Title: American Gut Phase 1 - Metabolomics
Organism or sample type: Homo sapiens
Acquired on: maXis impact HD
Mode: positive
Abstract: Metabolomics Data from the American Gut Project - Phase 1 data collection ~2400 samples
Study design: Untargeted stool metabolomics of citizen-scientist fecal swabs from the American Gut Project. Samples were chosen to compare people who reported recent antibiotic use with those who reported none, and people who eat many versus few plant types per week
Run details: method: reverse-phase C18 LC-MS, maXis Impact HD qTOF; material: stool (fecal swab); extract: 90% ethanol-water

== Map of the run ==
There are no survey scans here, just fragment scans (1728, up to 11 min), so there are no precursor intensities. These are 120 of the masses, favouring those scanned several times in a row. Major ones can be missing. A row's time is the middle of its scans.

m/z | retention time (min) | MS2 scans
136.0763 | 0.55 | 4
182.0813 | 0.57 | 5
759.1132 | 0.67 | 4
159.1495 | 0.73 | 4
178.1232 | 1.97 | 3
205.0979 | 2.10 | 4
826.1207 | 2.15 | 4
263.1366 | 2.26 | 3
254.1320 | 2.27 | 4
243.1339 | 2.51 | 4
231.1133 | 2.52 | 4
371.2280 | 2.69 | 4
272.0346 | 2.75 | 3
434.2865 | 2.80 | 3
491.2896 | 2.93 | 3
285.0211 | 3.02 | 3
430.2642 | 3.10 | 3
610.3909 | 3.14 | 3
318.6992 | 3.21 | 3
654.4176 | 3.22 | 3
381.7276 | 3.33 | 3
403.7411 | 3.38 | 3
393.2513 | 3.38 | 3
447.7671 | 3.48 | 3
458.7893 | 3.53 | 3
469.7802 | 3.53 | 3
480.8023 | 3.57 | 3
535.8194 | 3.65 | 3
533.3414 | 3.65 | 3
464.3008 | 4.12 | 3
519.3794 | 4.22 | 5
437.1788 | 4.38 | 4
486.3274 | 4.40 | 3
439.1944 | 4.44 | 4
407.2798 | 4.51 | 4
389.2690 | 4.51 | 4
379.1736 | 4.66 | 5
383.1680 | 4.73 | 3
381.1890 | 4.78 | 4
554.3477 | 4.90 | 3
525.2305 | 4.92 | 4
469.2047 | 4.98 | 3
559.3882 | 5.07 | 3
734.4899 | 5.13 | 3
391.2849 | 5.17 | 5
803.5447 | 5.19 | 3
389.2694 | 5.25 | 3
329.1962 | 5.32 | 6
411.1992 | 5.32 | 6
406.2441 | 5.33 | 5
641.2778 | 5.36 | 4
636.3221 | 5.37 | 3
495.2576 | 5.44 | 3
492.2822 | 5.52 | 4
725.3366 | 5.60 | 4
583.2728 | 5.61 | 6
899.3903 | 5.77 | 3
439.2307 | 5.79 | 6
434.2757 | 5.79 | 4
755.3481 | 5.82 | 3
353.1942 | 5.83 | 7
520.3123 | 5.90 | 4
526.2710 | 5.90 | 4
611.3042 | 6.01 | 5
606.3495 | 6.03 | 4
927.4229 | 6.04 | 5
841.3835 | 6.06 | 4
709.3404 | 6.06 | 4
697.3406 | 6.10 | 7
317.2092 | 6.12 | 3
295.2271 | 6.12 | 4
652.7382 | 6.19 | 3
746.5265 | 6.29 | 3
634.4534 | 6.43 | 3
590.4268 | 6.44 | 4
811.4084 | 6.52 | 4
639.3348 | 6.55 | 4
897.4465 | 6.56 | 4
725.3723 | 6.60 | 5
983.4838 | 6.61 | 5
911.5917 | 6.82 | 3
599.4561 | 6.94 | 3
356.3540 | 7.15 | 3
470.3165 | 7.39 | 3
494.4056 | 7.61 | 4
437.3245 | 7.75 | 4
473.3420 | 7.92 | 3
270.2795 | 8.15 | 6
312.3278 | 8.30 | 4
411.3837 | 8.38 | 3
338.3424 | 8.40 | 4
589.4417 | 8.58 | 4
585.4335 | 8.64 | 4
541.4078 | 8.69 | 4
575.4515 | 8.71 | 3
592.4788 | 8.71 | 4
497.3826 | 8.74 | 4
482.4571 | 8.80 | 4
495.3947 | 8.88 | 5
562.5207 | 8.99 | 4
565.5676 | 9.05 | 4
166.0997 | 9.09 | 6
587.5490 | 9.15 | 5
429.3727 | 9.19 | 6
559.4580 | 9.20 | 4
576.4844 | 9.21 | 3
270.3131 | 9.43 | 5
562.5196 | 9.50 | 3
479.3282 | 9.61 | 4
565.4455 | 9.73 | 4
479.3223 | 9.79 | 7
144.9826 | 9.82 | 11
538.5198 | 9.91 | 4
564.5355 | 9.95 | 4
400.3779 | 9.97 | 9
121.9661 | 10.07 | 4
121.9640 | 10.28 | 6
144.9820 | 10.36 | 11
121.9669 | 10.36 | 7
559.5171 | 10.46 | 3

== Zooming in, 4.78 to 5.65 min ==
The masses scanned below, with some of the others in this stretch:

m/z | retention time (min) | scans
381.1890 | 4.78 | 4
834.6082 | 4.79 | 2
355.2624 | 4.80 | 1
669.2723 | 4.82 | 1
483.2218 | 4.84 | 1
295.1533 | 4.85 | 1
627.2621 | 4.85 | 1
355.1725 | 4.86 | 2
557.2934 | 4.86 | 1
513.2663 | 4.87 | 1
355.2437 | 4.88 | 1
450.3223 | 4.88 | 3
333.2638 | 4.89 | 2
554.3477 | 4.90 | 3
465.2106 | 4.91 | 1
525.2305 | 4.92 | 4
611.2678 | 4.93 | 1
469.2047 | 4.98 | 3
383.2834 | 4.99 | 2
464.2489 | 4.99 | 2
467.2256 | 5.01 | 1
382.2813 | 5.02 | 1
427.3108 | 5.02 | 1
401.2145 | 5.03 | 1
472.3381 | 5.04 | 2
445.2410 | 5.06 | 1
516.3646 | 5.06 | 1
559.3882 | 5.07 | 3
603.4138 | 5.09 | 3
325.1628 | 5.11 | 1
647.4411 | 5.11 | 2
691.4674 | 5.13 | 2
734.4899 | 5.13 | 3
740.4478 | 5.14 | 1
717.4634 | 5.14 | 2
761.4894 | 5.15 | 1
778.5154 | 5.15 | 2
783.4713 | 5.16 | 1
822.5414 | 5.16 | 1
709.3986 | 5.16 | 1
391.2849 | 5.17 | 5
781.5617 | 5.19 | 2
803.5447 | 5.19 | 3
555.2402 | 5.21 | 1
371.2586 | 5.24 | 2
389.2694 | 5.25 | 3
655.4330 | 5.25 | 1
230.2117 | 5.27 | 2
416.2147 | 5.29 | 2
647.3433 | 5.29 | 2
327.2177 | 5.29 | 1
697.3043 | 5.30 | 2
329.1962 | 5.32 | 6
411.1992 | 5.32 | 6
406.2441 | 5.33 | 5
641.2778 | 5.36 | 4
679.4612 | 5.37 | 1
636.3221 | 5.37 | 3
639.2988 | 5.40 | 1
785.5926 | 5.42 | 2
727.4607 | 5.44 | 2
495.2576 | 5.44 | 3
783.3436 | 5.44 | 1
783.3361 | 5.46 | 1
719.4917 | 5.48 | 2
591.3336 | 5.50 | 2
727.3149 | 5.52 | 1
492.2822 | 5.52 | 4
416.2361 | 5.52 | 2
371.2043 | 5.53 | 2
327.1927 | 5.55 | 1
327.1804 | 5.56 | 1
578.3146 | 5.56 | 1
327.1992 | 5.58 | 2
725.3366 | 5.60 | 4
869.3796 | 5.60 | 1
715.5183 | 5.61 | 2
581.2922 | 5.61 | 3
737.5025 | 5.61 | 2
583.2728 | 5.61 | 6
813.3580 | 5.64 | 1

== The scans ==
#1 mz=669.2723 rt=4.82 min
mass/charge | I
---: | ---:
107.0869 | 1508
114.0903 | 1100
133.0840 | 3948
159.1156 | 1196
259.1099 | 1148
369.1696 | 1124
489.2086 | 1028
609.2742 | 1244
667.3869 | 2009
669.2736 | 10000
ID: Mass differences fit C6H12O6 to 489.2086. Low-mass fragments fit 159.1156 C12H15+.

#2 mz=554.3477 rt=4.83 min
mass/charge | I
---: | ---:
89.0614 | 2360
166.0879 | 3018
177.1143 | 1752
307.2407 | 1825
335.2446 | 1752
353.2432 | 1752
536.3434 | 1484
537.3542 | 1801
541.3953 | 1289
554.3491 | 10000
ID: Composition C33H48NO6+; not identified further. A better scan would help confirm this.

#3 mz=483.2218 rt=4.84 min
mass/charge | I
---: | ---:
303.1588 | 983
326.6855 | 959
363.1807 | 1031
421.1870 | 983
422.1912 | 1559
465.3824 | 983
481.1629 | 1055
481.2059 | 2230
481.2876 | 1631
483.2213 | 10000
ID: Mass differences fit C6H12O6 to 303.1588.

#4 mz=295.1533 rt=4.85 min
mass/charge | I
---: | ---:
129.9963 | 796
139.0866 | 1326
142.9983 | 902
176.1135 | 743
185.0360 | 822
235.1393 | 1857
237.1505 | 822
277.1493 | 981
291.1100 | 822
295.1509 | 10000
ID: Best ion formula, uncertain: C14H24NaO5+. A better scan would help confirm this.

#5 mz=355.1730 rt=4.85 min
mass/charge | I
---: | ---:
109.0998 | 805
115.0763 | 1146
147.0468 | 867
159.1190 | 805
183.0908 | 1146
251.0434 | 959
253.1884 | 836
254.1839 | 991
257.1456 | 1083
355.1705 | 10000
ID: Best ion formula, uncertain: C16H28NaO7+. This spectrum alone may not be enough to confirm it.

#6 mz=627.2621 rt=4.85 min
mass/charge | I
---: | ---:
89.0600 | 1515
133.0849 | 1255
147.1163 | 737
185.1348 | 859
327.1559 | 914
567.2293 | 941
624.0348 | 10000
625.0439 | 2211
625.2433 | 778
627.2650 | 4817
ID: Best ion formula, uncertain: C26H47N2O11S2+. This spectrum alone may not be enough to confirm it. Some main peaks are unassigned, so the spectrum may be mixed.

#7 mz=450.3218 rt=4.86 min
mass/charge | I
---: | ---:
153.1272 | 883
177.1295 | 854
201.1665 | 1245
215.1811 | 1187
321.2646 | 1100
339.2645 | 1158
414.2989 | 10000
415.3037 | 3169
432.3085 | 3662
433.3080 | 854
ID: C26H44NO5+; most likely C26H43NO5 as [M+H]+. No structure assigned.
Peaks:
  153.1272 = C10H17O+
  321.2646 = C17H37O5+
  414.2989 = C26H40NO3+ (loss of 2 H2O)
  432.3085 = C26H42NO4+ (loss of H2O)
Ranked candidates for C26H43NO5 [M+H]+:
  glycodeoxycholic acid, CC(CCC(=O)NCC(=O)O)C1CCC2C3CCC4CC(O)CCC4(C)C3CC(O)C12C 27%
  Glycohyodeoxycholic acid, CC(CCC(=O)NCC(=O)O)C1CCC2C3CC(O)C4CC(O)CCC4(C)C3CCC12C 5%
  not listed 68%

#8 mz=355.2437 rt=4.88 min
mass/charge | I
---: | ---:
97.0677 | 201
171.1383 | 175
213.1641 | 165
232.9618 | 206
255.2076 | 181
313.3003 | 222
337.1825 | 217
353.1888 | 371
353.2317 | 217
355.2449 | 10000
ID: Composition C18H36NaO5+; not identified further. This ion alone may not settle the call.

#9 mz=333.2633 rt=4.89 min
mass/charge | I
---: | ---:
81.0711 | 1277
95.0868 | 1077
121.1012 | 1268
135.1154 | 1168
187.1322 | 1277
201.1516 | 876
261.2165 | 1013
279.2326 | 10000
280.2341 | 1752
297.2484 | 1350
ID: C18H37O5+; most likely C18H36O5 as [M+H]+. No structure assigned. A better scan would help confirm this.
Peaks:
  121.1012 = C9H13+
  187.1322 = C10H19O3+
  279.2326 = C18H31O2+ (loss of 3 H2O)

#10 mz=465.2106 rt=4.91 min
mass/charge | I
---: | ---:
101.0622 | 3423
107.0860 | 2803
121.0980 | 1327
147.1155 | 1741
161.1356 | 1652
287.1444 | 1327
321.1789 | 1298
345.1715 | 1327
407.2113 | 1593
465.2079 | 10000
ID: Best ion formula, uncertain: C22H34NaO9+. A better scan would help confirm this.

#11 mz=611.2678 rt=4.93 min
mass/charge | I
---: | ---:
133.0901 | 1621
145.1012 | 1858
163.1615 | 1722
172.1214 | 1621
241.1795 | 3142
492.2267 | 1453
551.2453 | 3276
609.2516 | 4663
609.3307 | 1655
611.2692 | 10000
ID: Best ion formula, uncertain: C28H44NaO13+.

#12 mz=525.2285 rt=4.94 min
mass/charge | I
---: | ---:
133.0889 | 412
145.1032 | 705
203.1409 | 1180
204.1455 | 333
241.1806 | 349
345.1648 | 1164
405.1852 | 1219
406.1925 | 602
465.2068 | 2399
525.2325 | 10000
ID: C24H38NaO11+; most likely C24H38O11 as [M+Na]+. No structure assigned. A better scan would help confirm this.
Peaks:
  203.1409 = C12H20NaO+
  241.1806 = C14H25O3+
  345.1648 = C18H26NaO5+
  405.1852 = C20H30NaO7+
  465.2068 = C22H34NaO9+ (loss of C2H4O2)
  525.2325 = precursor

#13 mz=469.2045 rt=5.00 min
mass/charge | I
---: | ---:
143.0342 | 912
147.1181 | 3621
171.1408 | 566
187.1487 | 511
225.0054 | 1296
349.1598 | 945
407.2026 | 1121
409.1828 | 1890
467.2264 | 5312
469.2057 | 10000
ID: Best ion formula, uncertain: C21H34NaO10+. A better scan would help confirm this.

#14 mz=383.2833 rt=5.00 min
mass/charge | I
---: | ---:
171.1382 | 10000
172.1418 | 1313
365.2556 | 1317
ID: C18H40NO7+; most likely C18H36O7 as [M+NH4]+. No structure assigned. What was isolated is the M+1 isotope of that ion.

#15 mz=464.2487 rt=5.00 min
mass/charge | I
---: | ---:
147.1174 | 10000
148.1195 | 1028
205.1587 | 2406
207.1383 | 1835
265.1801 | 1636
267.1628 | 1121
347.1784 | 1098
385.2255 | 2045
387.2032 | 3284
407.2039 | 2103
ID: Best ion formula, uncertain: C21H38NO10+.
Peaks:
  147.1174 = C11H15+
  205.1587 = C14H21O+
  207.1383 = C13H19O2+
  265.1801 = C16H25O3+
  267.1628 = C18H21NO+•

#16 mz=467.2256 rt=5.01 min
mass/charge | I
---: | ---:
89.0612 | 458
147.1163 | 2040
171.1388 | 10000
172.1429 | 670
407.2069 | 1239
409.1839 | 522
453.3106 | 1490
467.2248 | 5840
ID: Best ion formula, uncertain: C22H36NaO9+. A better scan would help confirm this.

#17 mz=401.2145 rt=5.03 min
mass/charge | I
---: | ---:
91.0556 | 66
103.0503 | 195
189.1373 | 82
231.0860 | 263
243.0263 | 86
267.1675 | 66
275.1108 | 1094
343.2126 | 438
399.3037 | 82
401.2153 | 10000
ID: C18H34NaO8+; most likely C18H34O8 as [M+Na]+. No structure assigned. A better scan would help confirm this.
Peaks:
  231.0860 = C10H15O6+
  343.2126 = C18H31O6+
  401.2153 = precursor
Ranked candidates for C18H34O8 [M+Na]+:
  CCCCCCCC(=O)OCCOCCOCCOCCOCC(=O)O 44%
  CCCCC(CC)C(=O)OCCOCCOCCOCCOCC(=O)O 23%
  not listed 33%

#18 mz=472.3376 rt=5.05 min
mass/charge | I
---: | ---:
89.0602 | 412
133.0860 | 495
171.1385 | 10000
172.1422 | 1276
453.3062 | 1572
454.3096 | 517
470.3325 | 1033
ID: Low-mass fragments fit 171.1385 C10H19O2+. Ranked ion formulas (unconfirmed): C24H46N3O6+, score 0.49.

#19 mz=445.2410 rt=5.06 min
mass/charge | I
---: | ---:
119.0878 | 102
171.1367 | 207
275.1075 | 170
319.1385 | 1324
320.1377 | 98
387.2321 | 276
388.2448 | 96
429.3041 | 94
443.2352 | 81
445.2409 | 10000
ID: Best ion formula, uncertain: C20H38NaO9+. A better scan would help confirm this.
Peaks:
  171.1367 = C10H19O2+
  319.1385 = C14H23O8+
  387.2321 = C18H36NaO7+ (loss of C2H2O2)

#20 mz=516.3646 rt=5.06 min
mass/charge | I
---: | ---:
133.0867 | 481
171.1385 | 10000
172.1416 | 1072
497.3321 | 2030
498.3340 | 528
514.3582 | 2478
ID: Low-mass fragments fit 171.1385 C10H19O2+. Ranked ion formulas (unconfirmed): C26H50N3O7+, score 0.20.

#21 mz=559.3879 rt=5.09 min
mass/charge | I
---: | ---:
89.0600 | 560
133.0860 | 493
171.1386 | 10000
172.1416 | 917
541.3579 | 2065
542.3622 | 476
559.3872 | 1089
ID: Low-mass fragments fit 171.1386 C10H19O2+, 89.0600 C4H9O2+.

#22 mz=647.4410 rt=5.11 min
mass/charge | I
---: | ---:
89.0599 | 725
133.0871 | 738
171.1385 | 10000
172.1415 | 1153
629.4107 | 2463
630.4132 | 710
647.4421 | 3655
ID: Low-mass fragments fit 171.1385 C10H19O2+, 89.0599 C4H9O2+.

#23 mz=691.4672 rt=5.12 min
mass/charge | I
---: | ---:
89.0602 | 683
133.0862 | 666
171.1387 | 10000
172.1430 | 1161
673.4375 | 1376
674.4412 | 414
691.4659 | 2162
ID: Best ion formula, uncertain: C32H68NO14+. What was isolated is the M+1 isotope of that ion.

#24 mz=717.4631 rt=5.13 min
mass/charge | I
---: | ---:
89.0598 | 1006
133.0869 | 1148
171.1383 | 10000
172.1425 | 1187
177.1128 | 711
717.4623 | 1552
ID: Likely CCCCCCCC(=O)OCCOCCOCCOCCOCCOCCOCCOCCOCCOCCOCCOCCOCCO (C34H68O15, [M+H]+). Likely class: Fatty Acyls.
Peaks:
  89.0598 = C4H9O2+ (piece *CCOCCO)
  171.1383 = C10H19O2+ (piece *CCOC(=O)CCCCCCC)
  717.4623 = precursor
Ranked candidates for C34H68O15 [M+H]+:
  CCCCCCCC(=O)OCCOCCOCCOCCOCCOCCOCCOCCOCCOCCOCCOCCOCCO 75%
  not listed 25%

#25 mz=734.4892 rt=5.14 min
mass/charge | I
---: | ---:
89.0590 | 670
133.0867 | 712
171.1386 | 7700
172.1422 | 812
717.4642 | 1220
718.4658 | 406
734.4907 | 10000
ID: Elutes with scan 24, and together they fit one molecule, C34H68O15, as [M+H]+ there and [M+NH4]+ here. Likely CCCCCCCC(=O)OCCOCCOCCOCCOCCOCCOCCOCCOCCOCCOCCOCCOCCO (C34H68O15, [M+NH4]+). Likely class: Fatty Acyls.
Peaks:
  89.0590 = C4H9O2+ (piece *CCOCCO)
  171.1386 = C10H19O2+ (piece *CCOC(=O)CCCCCCC)
  717.4642 = C34H69O15+ (loss of NH3)
  734.4907 = precursor
Ranked candidates for C34H68O15 [M+NH4]+:
  CCCCCCCC(=O)OCCOCCOCCOCCOCCOCCOCCOCCOCCOCCOCCOCCOCCO 74%
  CCCCC(CC)C(=O)OCCOCCOCCOCCOCCOCCOCCOCCOCCOCCOCCOCCOCCO 4%
  not listed 22%

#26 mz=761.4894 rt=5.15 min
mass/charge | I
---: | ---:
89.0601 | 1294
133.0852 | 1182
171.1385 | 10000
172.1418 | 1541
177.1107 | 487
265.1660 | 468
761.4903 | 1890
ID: Tentatively CCCCCCCC(=O)OCCOCCOCCOCCOCCOCCOCCOCCOCCOCCOCCOCCOCCOCCO (C36H72O16, [M+H]+). Likely class: Fatty Acyls.
Peaks:
  89.0601 = C4H9O2+
  171.1385 = C10H19O2+
  761.4903 = precursor
Ranked candidates for C36H72O16 [M+H]+:
  CCCCCCCC(=O)OCCOCCOCCOCCOCCOCCOCCOCCOCCOCCOCCOCCOCCOCCO 68%
  CCCCC(CC)C(=O)OCCOCCOCCOCCOCCOCCOCCOCCOCCOCCOCCOCCOCCOCCO 6%
  not listed 26%

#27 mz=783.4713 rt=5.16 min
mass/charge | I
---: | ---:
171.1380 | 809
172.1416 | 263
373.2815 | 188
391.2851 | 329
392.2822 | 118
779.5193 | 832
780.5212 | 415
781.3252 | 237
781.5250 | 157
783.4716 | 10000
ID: Comes out with scan 26, and together they fit one molecule, C36H72O16, as [M+H]+ there and [M+Na]+ here. So this ion is probably C36H72NaO16+.

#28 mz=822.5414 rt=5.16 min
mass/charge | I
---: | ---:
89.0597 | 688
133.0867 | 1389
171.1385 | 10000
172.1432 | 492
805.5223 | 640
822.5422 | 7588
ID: Likely CCCCCCCC(=O)OCCOCCOCCOCCOCCOCCOCCOCCOCCOCCOCCOCCOCCOCCOCCO (C38H76O17, [M+NH4]+). Likely class: Fatty Acyls.
Peaks:
  89.0597 = C4H9O2+ (piece *CCOCCO)
  171.1385 = C10H19O2+ (piece *CCOC(=O)CCCCCCC)
  822.5422 = precursor
Ranked candidates for C38H76O17 [M+NH4]+:
  CCCCCCCC(=O)OCCOCCOCCOCCOCCOCCOCCOCCOCCOCCOCCOCCOCCOCCOCCO 71%
  CCCCC(CC)C(=O)OCCOCCOCCOCCOCCOCCOCCOCCOCCOCCOCCOCCOCCOCCOCCO 4%
  not listed 25%

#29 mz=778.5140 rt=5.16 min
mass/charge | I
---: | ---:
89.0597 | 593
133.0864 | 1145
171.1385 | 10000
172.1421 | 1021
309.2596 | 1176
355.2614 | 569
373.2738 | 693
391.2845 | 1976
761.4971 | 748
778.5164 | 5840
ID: Comes out with scan 26, and together they fit one molecule, C36H72O16, as [M+H]+ there and [M+NH4]+ here. Tentatively CCCCCCCC(=O)OCCOCCOCCOCCOCCOCCOCCOCCOCCOCCOCCOCCOCCOCCO (C36H72O16, [M+NH4]+). Likely class: Fatty Acyls.
Peaks:
  89.0597 = C4H9O2+
  171.1385 = C10H19O2+
  355.2614 = C24H35O2+
  373.2738 = C24H37O3+
  391.2845 = C24H39O4+
  778.5164 = precursor
Ranked candidates for C36H72O16 [M+NH4]+:
  CCCCCCCC(=O)OCCOCCOCCOCCOCCOCCOCCOCCOCCOCCOCCOCCOCCOCCO 68%
  CCCCC(CC)C(=O)OCCOCCOCCOCCOCCOCCOCCOCCOCCOCCOCCOCCOCCOCCO 4%
  not listed 28%

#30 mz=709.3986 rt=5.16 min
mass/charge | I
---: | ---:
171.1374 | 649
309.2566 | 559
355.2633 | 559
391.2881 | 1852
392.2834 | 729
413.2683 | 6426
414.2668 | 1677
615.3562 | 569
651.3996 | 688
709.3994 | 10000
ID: Best ion formula, uncertain: C32H62NaO15+. This ion alone may not settle the call.

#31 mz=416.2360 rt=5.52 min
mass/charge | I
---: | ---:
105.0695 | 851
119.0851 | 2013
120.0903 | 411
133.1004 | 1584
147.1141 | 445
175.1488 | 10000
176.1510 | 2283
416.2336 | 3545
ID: Tentatively Cc1cc(C(C)(C)C)cc(C)c1CN1CCN(c2ccc(S(N)(=O)=O)cc2)CC1 (C23H33N3O2S, [M+H]+).
Peaks:
  105.0695 = C8H9+
  119.0851 = C9H11+
  175.1488 = C13H19+
  416.2336 = precursor
Ranked candidates for C23H33N3O2S [M+H]+:
  Cc1cc(C(C)(C)C)cc(C)c1CN1CCN(c2ccc(S(N)(=O)=O)cc2)CC1 52%
  not listed 48%

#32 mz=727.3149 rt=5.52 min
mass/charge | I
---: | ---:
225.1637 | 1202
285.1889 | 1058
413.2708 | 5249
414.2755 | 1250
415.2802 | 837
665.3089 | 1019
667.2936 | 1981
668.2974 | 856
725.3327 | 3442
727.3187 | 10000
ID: Best ion formula, uncertain: C33H52NaO16+. A better scan would help confirm this.

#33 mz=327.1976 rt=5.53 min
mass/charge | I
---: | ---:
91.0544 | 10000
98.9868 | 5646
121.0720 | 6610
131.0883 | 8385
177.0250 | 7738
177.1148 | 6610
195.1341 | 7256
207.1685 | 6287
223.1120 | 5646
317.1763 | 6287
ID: Best ion formula, uncertain: C21H27O3+. A better scan would help confirm this.

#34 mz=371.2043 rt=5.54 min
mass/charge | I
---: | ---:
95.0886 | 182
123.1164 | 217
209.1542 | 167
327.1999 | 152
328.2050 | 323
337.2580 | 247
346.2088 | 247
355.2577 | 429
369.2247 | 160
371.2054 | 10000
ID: Low-mass fragments fit 123.1164 C9H15+.

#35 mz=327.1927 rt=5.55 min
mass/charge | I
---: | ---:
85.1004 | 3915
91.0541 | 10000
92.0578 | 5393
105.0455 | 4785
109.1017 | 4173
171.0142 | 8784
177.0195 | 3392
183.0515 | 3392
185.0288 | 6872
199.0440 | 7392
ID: Best ion formula, uncertain: C19H28NaO3+.

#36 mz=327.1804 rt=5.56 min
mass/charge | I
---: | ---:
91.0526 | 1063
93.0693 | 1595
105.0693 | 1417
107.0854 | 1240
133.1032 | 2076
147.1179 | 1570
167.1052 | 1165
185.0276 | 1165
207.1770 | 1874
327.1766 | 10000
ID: Mass differences fit C6H12O6 to 147.1179. Low-mass fragments fit 107.0854 C8H11+, 105.0693 C8H9+, 93.0693 C7H9+.

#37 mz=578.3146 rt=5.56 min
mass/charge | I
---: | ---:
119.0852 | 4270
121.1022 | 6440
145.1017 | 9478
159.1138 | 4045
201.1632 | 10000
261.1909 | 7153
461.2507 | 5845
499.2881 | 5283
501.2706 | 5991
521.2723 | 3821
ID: Best ion formula, uncertain: C27H48NO12+. A better scan would help confirm this.
Peaks:
  119.0852 = C9H11+
  145.1017 = C11H13+
  201.1632 = C15H21+
  461.2507 = C26H37O7+
  499.2881 = C26H43O9+ (loss of CH5NO3)
  501.2706 = C25H41O10+ (loss of C2H7NO2)

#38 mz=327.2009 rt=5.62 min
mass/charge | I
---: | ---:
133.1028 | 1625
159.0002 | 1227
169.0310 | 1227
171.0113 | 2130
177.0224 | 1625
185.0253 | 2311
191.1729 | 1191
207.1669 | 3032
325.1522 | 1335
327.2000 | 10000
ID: Not annotated.

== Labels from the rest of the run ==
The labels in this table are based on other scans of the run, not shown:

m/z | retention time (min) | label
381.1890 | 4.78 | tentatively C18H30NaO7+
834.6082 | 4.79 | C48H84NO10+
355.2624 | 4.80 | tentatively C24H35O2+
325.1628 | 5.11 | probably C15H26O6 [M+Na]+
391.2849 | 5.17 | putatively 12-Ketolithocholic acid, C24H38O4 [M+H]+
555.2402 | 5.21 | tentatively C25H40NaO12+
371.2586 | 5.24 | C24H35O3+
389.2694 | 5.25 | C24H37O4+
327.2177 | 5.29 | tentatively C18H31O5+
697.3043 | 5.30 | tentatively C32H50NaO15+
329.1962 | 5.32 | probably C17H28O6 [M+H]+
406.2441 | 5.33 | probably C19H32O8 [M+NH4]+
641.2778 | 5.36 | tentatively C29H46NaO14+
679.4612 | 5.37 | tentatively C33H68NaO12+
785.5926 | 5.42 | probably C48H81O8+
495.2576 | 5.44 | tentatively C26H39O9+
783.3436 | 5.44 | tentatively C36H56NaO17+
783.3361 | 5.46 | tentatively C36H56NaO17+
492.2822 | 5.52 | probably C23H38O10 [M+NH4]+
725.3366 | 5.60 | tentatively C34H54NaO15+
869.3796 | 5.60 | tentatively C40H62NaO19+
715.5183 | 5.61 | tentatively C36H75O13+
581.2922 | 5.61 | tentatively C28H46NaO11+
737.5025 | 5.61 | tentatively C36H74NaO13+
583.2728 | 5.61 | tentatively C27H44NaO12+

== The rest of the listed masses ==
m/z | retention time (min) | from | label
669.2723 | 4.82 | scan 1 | not assigned
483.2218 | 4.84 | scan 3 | not assigned
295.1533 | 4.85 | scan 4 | tentatively C14H24NaO5+
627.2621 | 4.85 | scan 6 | tentatively C26H47N2O11S2+ (the spectrum may be mixed)
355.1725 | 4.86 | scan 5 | tentatively C16H28NaO7+
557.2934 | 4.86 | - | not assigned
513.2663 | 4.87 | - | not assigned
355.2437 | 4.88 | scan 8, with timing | probably [M+Na]+ of the molecule that gives 333.2638 (C18H36O5)
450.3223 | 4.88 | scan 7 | probably C26H43NO5 [M+H]+
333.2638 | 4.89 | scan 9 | probably C18H36O5 [M+H]+
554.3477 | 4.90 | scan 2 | probably C33H48NO6+
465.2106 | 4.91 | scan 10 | tentatively C22H34NaO9+
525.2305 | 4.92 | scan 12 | probably C24H38O11 [M+Na]+
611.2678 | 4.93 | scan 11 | tentatively C28H44NaO13+
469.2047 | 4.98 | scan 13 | tentatively C21H34NaO10+
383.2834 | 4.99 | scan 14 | perhaps an isotope peak of C18H40NO7+
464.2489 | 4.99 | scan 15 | tentatively C21H38NO10+
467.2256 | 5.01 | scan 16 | tentatively C22H36NaO9+
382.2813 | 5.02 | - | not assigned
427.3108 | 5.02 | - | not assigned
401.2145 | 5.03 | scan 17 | probably C18H34O8 [M+Na]+
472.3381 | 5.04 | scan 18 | not assigned
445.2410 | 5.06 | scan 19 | tentatively C20H38NaO9+
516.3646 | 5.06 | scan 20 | not assigned
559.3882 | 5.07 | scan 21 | not assigned
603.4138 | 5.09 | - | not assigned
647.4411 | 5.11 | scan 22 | not assigned
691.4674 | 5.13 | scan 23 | perhaps an isotope peak of C32H68NO14+
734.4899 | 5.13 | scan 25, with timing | probably [M+NH4]+ of the molecule that gives 717.4634 (C34H68O15), usually a lab contaminant
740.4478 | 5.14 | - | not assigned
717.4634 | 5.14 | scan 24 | likely CCCCCCCC(=O)OCCOCCOCCOCCOCCOCCOCCOCCOCCOCCOCCOCCOCCO, C34H68O15 [M+H]+, usually a lab contaminant
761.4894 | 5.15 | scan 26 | tentatively CCCCCCCC(=O)OCCOCCOCCOCCOCCOCCOCCOCCOCCOCCOCCOCCOCCOCCO, C36H72O16 [M+H]+, usually a lab contaminant
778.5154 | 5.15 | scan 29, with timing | probably [M+NH4]+ of the molecule that gives 761.4894 (C36H72O16), usually a lab contaminant
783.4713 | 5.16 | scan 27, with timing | probably [M+Na]+ of the molecule that gives 761.4894 (C36H72O16), usually a lab contaminant
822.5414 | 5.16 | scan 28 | likely CCCCCCCC(=O)OCCOCCOCCOCCOCCOCCOCCOCCOCCOCCOCCOCCOCCOCCOCCO, C38H76O17 [M+NH4]+, usually a lab contaminant
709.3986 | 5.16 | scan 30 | tentatively C32H62NaO15+
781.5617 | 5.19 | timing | probably [2M+H]+ of the molecule that gives 391.2849 (putatively 12-Ketolithocholic acid)
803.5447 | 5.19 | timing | probably [2M+Na]+ of the molecule that gives 391.2849 (putatively 12-Ketolithocholic acid)
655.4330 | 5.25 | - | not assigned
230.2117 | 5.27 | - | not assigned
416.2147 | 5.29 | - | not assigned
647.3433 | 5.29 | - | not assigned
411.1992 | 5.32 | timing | probably [M+Na]+ of the molecule that gives 406.2441 (C19H32O8)
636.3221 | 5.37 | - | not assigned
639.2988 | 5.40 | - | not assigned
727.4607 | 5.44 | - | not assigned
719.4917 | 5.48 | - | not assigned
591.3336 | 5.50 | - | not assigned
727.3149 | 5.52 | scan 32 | tentatively C33H52NaO16+
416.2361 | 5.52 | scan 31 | tentatively Cc1cc(C(C)(C)C)cc(C)c1CN1CCN(c2ccc(S(N)(=O)=O)cc2)CC1, C23H33N3O2S [M+H]+
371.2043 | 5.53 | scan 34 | not assigned
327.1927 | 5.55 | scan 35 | tentatively C19H28NaO3+
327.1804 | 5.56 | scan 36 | not assigned
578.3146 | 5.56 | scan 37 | tentatively C27H48NO12+
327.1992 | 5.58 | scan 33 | tentatively C21H27O3+
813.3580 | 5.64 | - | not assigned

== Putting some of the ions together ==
- At 4.89 min, 2 masses probably come from one molecule, C18H36O5: 333.2638 [M+H]+ and 355.2437 [M+Na]+.
- At 5.14 min, 2 masses probably come from one molecule, likely CCCCCCCC(=O)OCCOCCOCCOCCOCCOCCOCCOCCOCCOCCOCCOCCOCCO (C34H68O15), usually a lab contaminant: 717.4634 [M+H]+ and 734.4899 [M+NH4]+.
- At 5.15 min, 3 masses probably come from one molecule, tentatively CCCCCCCC(=O)OCCOCCOCCOCCOCCOCCOCCOCCOCCOCCOCCOCCOCCOCCO (C36H72O16), usually a lab contaminant: 761.4894 [M+H]+, 783.4713 [M+Na]+ and 778.5154 [M+NH4]+.
- At 5.17 min, 3 masses probably come from one molecule, putatively 12-Ketolithocholic acid (C24H38O4): 391.2849 [M+H]+, 781.5617 [2M+H]+ and 803.5447 [2M+Na]+.
- At 5.33 min, 2 masses probably come from one molecule, C19H32O8: 406.2441 [M+NH4]+ and 411.1992 [M+Na]+.